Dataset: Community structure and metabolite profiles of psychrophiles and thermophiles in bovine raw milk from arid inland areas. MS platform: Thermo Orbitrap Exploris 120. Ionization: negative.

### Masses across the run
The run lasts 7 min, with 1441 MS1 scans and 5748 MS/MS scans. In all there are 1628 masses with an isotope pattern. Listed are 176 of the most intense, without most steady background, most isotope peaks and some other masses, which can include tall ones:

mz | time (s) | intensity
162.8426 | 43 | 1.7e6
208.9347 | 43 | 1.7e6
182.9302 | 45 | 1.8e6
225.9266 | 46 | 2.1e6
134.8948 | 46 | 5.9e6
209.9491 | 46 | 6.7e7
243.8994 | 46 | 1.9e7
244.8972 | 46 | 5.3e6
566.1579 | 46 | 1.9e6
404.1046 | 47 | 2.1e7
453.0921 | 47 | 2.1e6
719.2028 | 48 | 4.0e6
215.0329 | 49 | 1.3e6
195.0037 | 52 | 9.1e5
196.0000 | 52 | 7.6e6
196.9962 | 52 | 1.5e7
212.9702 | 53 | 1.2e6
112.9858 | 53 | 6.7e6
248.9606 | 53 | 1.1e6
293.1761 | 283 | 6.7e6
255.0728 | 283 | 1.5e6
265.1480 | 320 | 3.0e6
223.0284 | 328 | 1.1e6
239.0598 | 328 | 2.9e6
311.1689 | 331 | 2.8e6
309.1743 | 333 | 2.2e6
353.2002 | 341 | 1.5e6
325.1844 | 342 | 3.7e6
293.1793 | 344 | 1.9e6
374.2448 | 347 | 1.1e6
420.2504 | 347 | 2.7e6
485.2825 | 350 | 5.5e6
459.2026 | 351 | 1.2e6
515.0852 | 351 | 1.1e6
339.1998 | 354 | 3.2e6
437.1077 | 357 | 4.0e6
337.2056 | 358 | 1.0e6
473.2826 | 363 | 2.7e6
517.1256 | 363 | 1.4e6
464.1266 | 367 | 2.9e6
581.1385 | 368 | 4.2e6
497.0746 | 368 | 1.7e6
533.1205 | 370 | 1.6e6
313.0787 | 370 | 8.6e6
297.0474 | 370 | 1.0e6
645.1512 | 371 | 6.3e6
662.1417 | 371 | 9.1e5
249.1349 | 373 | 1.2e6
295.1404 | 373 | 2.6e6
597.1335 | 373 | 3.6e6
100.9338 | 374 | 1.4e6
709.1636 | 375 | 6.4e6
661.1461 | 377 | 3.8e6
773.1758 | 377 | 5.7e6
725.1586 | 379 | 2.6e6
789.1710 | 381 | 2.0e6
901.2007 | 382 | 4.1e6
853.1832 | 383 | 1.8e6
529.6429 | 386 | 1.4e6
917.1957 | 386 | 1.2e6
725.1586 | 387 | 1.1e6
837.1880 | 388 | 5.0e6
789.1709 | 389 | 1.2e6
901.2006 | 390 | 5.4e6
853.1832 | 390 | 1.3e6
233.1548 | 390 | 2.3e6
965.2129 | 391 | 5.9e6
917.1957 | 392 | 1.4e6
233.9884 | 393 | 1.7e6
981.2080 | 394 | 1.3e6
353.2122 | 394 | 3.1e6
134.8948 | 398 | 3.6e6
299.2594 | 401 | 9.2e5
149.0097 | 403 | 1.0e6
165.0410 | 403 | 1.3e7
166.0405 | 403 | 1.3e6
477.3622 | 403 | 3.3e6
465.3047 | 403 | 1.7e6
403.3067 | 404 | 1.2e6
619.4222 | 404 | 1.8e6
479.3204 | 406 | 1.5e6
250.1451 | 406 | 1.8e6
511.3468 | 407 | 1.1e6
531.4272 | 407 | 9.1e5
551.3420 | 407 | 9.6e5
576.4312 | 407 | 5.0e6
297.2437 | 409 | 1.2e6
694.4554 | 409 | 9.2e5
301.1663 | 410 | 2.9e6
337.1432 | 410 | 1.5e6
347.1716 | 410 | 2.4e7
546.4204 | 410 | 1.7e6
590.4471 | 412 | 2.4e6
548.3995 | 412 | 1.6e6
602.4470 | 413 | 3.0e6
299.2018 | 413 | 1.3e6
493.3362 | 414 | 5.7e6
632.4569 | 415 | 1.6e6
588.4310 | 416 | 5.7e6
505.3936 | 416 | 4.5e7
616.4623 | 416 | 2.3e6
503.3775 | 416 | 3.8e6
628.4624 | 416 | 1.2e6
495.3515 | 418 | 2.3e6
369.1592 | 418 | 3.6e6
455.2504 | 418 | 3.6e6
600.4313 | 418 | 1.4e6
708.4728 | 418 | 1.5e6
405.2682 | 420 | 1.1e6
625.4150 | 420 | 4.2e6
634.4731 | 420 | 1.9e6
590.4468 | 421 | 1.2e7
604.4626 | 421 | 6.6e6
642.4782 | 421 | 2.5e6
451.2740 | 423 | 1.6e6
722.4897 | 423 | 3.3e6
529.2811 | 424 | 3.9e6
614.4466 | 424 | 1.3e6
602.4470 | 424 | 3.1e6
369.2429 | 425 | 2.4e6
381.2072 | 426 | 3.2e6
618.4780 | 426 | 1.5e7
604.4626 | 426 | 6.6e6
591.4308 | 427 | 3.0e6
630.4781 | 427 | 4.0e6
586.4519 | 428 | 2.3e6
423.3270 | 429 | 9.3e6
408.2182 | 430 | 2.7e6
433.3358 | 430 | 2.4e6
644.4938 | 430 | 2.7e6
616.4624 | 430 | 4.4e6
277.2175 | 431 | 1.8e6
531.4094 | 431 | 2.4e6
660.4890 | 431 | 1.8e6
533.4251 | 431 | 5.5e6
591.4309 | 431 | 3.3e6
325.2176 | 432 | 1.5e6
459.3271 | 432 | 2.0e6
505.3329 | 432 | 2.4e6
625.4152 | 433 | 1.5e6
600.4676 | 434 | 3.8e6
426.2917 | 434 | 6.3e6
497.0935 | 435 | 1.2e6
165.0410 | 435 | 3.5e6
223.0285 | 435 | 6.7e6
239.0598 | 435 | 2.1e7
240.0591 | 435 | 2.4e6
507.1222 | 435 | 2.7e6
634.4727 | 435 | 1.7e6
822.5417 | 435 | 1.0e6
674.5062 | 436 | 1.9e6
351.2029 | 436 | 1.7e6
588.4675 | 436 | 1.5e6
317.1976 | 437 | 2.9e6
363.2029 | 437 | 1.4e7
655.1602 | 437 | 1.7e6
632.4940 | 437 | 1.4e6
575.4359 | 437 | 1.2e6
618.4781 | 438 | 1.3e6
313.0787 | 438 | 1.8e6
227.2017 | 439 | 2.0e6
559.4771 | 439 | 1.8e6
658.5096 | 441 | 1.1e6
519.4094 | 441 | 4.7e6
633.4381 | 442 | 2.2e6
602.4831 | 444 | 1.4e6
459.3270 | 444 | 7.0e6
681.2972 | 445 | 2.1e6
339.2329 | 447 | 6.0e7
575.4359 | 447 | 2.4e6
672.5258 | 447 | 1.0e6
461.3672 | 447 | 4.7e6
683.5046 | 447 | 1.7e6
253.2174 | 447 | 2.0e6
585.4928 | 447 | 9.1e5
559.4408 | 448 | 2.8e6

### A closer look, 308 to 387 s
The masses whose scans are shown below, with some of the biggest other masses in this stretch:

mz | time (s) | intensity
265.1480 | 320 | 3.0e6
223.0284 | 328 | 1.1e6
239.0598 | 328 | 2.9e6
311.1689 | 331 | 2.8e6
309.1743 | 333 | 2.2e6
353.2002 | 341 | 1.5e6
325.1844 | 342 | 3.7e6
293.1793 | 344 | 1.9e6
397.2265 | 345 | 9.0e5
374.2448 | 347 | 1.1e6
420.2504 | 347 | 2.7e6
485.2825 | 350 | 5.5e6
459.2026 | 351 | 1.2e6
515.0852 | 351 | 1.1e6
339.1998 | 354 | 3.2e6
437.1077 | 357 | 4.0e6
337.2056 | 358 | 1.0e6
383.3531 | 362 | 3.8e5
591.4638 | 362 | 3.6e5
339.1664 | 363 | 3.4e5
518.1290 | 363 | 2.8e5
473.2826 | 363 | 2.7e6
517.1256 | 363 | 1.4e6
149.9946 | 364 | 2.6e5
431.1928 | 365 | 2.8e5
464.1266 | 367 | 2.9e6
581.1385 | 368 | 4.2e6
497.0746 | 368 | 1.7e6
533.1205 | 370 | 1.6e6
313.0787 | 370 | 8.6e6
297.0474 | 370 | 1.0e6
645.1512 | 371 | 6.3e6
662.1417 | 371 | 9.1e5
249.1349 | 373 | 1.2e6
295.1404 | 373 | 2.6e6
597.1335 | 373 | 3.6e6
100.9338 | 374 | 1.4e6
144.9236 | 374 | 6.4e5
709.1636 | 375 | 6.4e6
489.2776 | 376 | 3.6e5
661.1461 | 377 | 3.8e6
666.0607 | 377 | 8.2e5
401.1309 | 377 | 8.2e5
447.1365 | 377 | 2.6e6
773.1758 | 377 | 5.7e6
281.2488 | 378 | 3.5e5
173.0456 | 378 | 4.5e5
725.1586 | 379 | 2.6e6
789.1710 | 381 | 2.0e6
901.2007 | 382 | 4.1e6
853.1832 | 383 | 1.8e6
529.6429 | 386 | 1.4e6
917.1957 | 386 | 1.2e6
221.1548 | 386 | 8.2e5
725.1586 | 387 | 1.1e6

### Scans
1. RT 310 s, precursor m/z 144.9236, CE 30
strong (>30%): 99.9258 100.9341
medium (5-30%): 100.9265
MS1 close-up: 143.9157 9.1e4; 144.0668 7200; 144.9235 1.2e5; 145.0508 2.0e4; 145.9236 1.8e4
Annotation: Likely inorganic or metal-containing ion. This scan alone may not settle the call.

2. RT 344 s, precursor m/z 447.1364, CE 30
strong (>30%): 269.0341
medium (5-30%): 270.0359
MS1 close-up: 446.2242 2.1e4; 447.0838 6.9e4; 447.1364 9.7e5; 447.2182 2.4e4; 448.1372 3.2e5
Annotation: Tentative formulas, best first: C25H20FN2O5-, score 0.14.

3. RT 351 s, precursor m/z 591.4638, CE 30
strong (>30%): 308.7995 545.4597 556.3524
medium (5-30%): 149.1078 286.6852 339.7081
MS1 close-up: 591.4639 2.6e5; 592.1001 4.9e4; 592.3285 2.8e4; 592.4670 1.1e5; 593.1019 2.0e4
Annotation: Best ion formula, uncertain: C36H63O6-. Much of the strong signal is not assigned to this ion.

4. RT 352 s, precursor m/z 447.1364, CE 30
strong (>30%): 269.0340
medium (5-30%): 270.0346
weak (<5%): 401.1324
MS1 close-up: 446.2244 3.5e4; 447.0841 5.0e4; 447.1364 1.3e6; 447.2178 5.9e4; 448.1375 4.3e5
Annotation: Tentative formulas, best first: C16H23N4O11-, score 0.10.

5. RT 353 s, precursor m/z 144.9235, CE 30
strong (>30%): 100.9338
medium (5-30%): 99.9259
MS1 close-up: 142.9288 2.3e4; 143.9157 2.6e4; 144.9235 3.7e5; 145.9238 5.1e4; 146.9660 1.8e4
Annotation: Likely inorganic or metal-containing ion. This scan alone may not settle the call.

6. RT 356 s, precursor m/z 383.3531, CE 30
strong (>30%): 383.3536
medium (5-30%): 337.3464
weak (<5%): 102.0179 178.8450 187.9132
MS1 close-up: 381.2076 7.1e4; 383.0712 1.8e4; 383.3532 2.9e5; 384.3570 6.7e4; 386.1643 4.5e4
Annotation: Best ion formula, uncertain: C24H47O3-.

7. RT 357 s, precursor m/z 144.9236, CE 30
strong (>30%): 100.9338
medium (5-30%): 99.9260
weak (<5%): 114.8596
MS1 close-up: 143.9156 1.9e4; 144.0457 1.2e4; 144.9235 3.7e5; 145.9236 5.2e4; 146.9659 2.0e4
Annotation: Likely inorganic or metal-containing ion.

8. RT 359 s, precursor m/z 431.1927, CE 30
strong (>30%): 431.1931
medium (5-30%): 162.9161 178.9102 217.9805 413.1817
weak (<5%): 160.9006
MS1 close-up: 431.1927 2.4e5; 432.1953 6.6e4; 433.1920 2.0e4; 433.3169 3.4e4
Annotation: Best ion formula, uncertain: C20H31O10-. This scan alone may not settle the call.

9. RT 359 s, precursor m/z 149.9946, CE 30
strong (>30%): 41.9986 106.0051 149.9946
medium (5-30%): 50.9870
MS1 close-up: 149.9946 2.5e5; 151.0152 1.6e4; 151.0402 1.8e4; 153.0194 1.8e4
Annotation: Ion formula C5N3O3-; adduct and structure open. This scan alone may not settle the call.

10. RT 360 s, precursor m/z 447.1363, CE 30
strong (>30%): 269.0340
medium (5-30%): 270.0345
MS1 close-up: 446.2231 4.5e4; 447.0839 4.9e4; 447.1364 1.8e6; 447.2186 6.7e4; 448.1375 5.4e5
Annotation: Tentative formulas, best first: C20H23N4O6S-, score 0.18.

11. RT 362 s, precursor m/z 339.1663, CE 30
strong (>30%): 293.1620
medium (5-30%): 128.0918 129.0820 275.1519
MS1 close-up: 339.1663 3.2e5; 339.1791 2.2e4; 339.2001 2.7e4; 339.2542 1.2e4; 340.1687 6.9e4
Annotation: Best ion formula, uncertain: C14H27O9-.
Peaks: 275.1519 C13H23O6- (CH2O2 + H2O lost) | 293.1620 C13H25O7- (CH2O2 lost)

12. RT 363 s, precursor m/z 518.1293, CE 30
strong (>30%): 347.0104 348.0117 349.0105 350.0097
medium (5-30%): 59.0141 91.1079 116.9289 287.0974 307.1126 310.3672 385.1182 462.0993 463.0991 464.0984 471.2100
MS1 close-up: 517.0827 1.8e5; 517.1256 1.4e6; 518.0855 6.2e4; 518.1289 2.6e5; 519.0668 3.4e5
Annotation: Mass differences fit 3 H2O to 464.0984.

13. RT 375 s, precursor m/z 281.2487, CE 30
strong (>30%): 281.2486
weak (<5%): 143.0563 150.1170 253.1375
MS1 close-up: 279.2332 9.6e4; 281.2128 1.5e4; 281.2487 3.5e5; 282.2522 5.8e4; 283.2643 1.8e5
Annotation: Best ion formula, uncertain: C18H33O2-. May be an in-source fragment.

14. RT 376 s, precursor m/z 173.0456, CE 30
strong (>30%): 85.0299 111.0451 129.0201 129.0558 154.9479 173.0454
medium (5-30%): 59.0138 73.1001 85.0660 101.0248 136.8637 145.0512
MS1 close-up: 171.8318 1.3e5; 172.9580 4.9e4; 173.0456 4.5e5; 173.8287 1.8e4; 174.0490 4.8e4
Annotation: Likely formula C7H10O5 ([M-H]-, ion C7H9O5-).
Peaks: 59.0138 C2H3O2- | 85.0299 C4H5O2- (C3H4O3 lost) | 85.0660 C5H9O- (C2O4 lost) | 101.0248 C4H5O3- (C3H4O2 lost) | 111.0451 C6H7O2- (CH2O3 lost) | 129.0201 C5H5O4- (C2H4O lost) | 129.0558 C6H9O3- (CO2 lost) | 145.0512 C6H9O4- (CO lost) | 173.0454 precursor
Structure candidates for C7H10O5 [M-H]-, most likely first: 2-Oxoheptanedioic acid, O=C(O)CCCCC(=O)C(=O)O, p=30% | C=C(C(=O)O)C(O)CCC(=O)O (in silico), p=5% | 2-(2-oxoethyl)pentanedioic acid, O=CCC(CCC(=O)O)C(=O)O, p=4% | O=C(O)CCC1OC(=O)CC1O (in silico), p=3% | not listed, p=58%

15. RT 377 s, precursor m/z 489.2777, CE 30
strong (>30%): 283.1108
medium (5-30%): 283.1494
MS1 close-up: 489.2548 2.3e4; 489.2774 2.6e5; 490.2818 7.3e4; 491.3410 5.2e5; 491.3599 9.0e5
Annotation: Likely formula C28H43O5P ([M-H]-, ion C28H42O5P-). This scan alone may not settle the call.
Peaks: 283.1108 C14H20O4P-

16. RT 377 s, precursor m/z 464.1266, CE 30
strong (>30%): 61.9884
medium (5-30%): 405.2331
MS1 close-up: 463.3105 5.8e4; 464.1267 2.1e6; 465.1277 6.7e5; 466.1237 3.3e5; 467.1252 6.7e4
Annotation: Tentative formulas, best first: C27H18N3O5-, score 0.27.

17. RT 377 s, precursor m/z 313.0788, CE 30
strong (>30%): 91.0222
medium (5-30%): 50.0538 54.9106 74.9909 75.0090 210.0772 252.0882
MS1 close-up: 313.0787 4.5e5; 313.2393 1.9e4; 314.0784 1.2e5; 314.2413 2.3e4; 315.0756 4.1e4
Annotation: Tentative formulas, best first: C11H21O6S2-, score 0.14.

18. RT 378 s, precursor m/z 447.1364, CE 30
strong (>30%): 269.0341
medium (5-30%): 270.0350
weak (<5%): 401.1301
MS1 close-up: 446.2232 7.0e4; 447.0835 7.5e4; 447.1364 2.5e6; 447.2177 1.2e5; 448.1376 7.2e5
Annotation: Tentative formulas, best first: C25H20FN2O5-, score 0.18.

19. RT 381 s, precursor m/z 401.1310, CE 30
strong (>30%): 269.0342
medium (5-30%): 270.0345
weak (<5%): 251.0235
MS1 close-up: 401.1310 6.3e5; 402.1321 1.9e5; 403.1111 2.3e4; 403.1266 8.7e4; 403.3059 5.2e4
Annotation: Tentative formulas, best first: C15H21N4O9-, score 0.09.

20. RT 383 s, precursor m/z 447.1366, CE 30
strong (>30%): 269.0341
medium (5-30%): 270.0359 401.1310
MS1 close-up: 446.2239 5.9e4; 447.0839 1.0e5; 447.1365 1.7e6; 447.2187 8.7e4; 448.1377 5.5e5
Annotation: Tentative formulas, best first: C25H20FN2O5-, score 0.38.

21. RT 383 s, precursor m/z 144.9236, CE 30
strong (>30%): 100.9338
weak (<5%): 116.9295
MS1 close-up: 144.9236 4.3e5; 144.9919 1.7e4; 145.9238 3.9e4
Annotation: Likely inorganic or metal-containing ion.

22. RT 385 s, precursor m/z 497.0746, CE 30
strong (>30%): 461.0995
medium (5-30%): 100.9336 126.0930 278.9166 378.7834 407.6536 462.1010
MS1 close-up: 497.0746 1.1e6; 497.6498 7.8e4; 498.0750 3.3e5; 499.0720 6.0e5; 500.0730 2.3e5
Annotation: Mass differences fit HCl to 461.0995.

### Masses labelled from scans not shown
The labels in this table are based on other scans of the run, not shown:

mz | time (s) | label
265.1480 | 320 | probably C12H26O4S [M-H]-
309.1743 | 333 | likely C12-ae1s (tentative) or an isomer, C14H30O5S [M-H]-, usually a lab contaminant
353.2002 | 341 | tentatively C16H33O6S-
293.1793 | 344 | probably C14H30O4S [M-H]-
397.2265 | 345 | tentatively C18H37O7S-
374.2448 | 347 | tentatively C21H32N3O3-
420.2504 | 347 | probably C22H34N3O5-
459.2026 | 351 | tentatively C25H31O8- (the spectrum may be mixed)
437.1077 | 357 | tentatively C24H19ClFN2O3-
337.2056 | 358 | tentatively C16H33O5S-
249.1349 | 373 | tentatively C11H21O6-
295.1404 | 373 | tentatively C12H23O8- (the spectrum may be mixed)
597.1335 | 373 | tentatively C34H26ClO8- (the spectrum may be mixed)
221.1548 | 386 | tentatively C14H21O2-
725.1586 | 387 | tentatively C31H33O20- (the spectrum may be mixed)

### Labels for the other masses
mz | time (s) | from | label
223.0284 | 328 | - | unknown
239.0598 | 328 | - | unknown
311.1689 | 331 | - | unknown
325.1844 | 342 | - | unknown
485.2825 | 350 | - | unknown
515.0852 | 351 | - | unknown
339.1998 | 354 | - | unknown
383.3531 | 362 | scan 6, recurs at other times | tentatively C24H47O3- (perhaps background, or a peak's tail)
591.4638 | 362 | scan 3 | tentatively C36H63O6- (the spectrum may be mixed)
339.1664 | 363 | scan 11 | tentatively C14H27O9-
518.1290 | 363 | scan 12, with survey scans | probably an isotope peak of 517.1256
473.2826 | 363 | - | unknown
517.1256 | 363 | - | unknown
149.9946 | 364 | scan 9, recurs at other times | probably C5N3O3- (perhaps background, or a peak's tail)
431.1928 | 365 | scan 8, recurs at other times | tentatively C20H31O10- (perhaps background, or a peak's tail)
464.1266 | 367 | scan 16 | unknown
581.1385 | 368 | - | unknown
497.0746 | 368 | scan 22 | unknown
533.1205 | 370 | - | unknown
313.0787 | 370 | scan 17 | unknown
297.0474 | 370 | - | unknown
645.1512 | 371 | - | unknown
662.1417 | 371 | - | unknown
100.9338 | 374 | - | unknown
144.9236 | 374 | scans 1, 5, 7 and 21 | probably an inorganic or metal-containing ion
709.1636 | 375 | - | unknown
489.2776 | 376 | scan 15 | probably C28H43O5P [M-H]-
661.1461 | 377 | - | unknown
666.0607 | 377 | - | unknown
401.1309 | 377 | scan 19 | unknown
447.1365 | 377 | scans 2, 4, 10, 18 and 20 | unknown
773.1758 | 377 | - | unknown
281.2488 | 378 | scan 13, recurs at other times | tentatively C18H33O2- (perhaps background, or a peak's tail)
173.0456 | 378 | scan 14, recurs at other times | probably C7H10O5 [M-H]- (perhaps background, or a peak's tail)
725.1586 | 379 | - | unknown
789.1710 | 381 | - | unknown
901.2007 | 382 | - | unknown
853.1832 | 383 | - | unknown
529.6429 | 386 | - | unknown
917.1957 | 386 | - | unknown